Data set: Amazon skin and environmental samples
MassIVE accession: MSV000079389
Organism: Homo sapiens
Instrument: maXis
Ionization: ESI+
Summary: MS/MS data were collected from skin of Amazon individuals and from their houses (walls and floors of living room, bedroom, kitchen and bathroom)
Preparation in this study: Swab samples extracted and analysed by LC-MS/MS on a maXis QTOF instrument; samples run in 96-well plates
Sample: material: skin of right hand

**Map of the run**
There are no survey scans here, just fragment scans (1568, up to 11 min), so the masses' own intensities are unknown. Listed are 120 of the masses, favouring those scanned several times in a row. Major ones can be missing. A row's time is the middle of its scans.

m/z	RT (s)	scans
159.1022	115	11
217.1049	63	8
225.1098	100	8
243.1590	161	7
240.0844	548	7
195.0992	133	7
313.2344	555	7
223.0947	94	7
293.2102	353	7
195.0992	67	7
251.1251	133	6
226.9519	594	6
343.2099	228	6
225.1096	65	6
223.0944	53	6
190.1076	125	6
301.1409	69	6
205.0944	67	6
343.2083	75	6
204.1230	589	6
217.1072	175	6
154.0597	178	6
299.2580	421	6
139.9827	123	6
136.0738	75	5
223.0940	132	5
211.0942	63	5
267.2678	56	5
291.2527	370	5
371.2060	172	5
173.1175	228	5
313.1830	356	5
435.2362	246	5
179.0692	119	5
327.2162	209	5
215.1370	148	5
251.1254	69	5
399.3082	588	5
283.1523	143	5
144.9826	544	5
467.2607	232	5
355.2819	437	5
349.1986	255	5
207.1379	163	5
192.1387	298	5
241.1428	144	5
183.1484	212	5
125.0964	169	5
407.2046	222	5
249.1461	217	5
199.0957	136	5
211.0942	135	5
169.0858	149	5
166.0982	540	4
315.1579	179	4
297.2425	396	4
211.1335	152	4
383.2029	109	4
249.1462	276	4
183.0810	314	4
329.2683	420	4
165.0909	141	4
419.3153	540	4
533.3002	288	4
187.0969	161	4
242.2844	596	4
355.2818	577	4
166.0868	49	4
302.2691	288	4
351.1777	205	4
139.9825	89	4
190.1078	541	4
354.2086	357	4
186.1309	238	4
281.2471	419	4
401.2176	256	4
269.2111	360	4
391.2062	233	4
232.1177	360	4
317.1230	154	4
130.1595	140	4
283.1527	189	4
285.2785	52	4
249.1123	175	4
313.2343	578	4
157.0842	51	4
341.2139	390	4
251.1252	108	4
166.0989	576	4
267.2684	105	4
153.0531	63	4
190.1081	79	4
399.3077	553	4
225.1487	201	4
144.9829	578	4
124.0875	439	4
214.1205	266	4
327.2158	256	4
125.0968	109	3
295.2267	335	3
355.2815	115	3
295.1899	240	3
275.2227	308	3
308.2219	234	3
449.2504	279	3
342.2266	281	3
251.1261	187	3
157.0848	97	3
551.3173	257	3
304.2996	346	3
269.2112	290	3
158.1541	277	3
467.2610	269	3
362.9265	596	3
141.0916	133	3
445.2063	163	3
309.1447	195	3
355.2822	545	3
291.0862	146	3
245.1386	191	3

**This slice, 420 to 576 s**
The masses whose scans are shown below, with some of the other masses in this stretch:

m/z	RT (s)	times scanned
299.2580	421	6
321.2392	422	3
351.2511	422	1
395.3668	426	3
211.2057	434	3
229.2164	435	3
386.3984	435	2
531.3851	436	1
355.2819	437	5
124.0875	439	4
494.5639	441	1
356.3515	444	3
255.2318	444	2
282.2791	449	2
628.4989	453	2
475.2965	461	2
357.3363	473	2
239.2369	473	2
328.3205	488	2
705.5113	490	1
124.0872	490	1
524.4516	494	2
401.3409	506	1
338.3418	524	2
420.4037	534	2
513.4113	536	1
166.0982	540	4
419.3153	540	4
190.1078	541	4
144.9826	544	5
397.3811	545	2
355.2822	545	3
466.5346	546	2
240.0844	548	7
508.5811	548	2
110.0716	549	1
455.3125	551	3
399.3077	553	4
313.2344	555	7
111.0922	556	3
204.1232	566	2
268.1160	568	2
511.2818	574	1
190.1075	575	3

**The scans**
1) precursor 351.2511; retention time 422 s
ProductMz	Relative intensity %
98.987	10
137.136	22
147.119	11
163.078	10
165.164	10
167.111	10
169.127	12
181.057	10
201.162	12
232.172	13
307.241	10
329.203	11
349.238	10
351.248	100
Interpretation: Ion formula C19H36NaO4+; adduct and structure open. Another ion of the same compound would help confirm this.

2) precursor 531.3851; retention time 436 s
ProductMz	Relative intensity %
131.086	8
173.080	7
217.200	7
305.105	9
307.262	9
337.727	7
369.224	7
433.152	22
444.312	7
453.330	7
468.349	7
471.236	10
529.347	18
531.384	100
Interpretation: Tentative composition C27H56NaO8+. Another ion of the same compound would help confirm this.

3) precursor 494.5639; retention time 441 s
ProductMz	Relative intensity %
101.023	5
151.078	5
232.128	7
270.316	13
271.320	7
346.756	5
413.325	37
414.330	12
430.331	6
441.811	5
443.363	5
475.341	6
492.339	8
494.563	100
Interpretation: By mass alone: 101.023 C4H5O3+. Formula: undetermined. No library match.

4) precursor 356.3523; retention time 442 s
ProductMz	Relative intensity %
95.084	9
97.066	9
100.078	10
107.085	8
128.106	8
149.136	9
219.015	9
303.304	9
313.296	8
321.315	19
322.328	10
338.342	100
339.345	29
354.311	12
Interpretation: Ion formula C22H46NO2+; adduct and structure open. Estimated probability 0.99.
Annotated peaks:
338.342 C22H44NO+ (H2O lost)
321.315 C22H41O+ (H2O + NH3 lost)
303.304 C22H39+ (2 H2O + NH3 lost)
128.106 C7H14NO+
107.085 C8H11+

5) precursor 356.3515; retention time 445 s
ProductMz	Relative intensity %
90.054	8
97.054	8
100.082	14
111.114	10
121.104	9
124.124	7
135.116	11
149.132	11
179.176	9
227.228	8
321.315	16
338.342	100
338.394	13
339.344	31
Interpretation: Ion formula C22H46NO2+; adduct and structure open. Estimated probability 0.98.
Annotated peaks:
338.342 C22H44NO+ (H2O lost)
321.315 C22H41O+ (H2O + NH3 lost)
149.132 C11H17+
135.116 C10H15+
90.054 C3H8NO2+

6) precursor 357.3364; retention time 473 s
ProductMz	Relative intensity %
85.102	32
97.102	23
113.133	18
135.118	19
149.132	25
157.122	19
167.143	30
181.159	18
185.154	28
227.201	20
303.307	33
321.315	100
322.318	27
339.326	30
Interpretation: Ion C22H45O3+, likely [M+H]+ of C22H44O3; structure open. Estimated probability 0.99. Class: Fatty Acyls.
Annotated peaks:
339.326 C22H43O2+ (H2O lost)
321.315 C22H41O+ (2 H2O lost)
303.307 C22H39+ (3 H2O lost)
227.201 C14H27O2+
185.154 C11H21O2+
181.159 C12H21O+
167.143 C11H19O+
157.122 C9H17O2+
149.132 C11H17+
135.118 C10H15+
113.133 C8H17+
97.102 C7H13+

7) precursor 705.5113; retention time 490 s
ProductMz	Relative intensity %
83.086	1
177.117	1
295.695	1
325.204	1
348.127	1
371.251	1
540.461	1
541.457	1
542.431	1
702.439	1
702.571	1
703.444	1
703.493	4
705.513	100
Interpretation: Tentative composition C36H74NaO11+. Another ion of the same compound would help confirm this.

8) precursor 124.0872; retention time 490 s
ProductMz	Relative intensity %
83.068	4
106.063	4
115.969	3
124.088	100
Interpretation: Ion C6H10N3+, likely [M+H]+ of C6H9N3; structure open.

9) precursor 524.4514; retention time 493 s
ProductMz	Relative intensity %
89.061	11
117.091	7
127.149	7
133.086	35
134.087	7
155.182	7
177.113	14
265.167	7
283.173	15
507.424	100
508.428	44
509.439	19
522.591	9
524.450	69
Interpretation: Tentative composition C28H62NO7+. Estimated probability 0.64.
Candidates for C28H58O7 [M+NH4]+, with the chance of each:
CCCCCCCCCCCCCCCCOCCOCCOCCOCCOCCOCCO: 0.45
not listed: 0.55
Annotated peaks:
524.450 C28H62NO7+ precursor
507.424 C28H59O7+ (NH3 lost)
127.149 C9H19+
117.091 C6H13O2+

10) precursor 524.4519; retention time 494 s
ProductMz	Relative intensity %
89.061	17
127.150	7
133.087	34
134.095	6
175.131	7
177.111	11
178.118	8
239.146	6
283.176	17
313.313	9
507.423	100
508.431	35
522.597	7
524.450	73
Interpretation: Ion C28H62NO7+, likely [M+NH4]+ of C28H58O7; structure open. Estimated probability 0.94. Class: Organooxygen compounds.
Candidates for C28H58O7 [M+NH4]+, with the chance of each:
CCCCCCCCCCCCCCCCOCCOCCOCCOCCOCCOCCO: 0.52
not listed: 0.48
Annotated peaks:
524.450 C28H62NO7+ precursor
507.423 C28H59O7+ (NH3 lost)
283.176 C12H27O7+

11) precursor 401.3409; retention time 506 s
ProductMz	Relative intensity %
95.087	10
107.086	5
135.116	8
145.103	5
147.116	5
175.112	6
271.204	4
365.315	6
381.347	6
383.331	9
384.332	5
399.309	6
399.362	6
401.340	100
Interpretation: Ion formula C27H45O2+; adduct and structure open.

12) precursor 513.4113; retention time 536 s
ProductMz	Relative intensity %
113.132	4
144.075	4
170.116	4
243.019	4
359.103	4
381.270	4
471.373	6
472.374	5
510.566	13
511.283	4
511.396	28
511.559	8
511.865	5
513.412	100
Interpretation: Tentative composition C28H58NaO6+. Another ion of the same compound would help confirm this.

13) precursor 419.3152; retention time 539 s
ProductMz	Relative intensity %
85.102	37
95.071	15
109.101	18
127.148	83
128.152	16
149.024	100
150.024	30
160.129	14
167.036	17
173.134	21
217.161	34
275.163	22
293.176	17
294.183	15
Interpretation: Ion formula C26H43O4+; adduct and structure open. Estimated probability 0.94. Class: Benzene and substituted derivatives.
Candidates for C26H42O4 [M+H]+, with the chance of each:
Diisononyl phthalate, CC(C)CCCCCCOC(=O)c1ccccc1C(=O)OCCCCCCC(C)C: 0.09
Octyl decyl phthalate, CCCCCCCCCCOC(=O)c1ccccc1C(=O)OCCCCCCCC: 0.07
Bis(3,5,5-trimethylhexyl) phthalate, CC(CCOC(=O)c1ccccc1C(=O)OCCC(C)CC(C)(C)C)CC(C)(C)C: 0.04
bis(4,5,5-trimethylhexyl) benzene-1,2-dicarboxylate, CC(CCCOC(=O)c1ccccc1C(=O)OCCCC(C)C(C)(C)C)C(C)(C)C: 0.03
not listed: 0.77
Annotated peaks:
294.183 C17H26O4+•
293.176 C17H25O4+
275.163 C17H23O3+
173.134 C13H17+
149.024 C8H5O3+
127.148 C9H19+
109.101 C8H13+
85.102 C6H13+

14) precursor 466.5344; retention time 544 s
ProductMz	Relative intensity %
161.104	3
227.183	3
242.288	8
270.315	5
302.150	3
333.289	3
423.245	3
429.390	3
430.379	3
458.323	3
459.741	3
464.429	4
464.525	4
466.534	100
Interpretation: Tentative composition C32H68N+.

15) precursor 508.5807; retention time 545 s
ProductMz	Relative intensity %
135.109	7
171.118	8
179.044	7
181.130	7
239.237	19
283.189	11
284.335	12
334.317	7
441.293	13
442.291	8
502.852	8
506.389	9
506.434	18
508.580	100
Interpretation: Tentative composition C35H74N+. A better scan would help confirm this.

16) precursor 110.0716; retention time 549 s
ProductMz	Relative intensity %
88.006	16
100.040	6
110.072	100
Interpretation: Tentative composition C5H8N3+. A better scan would help confirm this.

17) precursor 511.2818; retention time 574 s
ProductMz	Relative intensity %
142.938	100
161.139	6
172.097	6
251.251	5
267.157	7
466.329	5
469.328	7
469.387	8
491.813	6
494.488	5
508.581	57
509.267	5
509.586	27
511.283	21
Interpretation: By mass alone: 172.097 C8H14NO3+, 161.139 C6H17N4O+. Formula: undetermined. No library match.

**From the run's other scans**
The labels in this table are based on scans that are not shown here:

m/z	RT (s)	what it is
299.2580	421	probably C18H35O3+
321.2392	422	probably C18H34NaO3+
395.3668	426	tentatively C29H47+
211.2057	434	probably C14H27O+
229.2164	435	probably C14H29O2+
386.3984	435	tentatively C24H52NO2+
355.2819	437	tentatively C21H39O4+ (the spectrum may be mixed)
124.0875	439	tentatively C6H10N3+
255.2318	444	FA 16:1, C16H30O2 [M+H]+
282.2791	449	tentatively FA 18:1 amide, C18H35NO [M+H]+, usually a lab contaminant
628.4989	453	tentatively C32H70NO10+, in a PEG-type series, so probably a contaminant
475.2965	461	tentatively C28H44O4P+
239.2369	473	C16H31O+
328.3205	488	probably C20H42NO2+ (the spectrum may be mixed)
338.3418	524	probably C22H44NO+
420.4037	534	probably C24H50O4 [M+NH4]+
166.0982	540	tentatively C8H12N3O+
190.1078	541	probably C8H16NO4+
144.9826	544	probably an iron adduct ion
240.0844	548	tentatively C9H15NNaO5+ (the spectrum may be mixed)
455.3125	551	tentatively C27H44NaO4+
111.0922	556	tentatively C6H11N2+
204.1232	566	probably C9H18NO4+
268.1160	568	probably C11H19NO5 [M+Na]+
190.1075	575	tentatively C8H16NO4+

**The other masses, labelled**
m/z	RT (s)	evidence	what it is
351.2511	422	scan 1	probably C19H36NaO4+
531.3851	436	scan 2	tentatively C27H56NaO8+
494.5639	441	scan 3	unassigned
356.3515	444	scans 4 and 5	C22H46NO2+
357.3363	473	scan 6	probably C22H44O3 [M+H]+
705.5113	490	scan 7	tentatively C36H74NaO11+
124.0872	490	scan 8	probably C6H9N3 [M+H]+
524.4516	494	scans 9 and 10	probably C28H58O7 [M+NH4]+
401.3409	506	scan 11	probably C27H45O2+
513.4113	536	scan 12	tentatively C28H58NaO6+
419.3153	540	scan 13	C26H43O4+
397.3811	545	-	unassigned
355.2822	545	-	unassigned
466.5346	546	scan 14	tentatively C32H68N+
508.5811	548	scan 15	tentatively C35H74N+
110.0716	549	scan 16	tentatively C5H8N3+
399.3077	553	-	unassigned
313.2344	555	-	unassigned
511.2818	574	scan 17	unassigned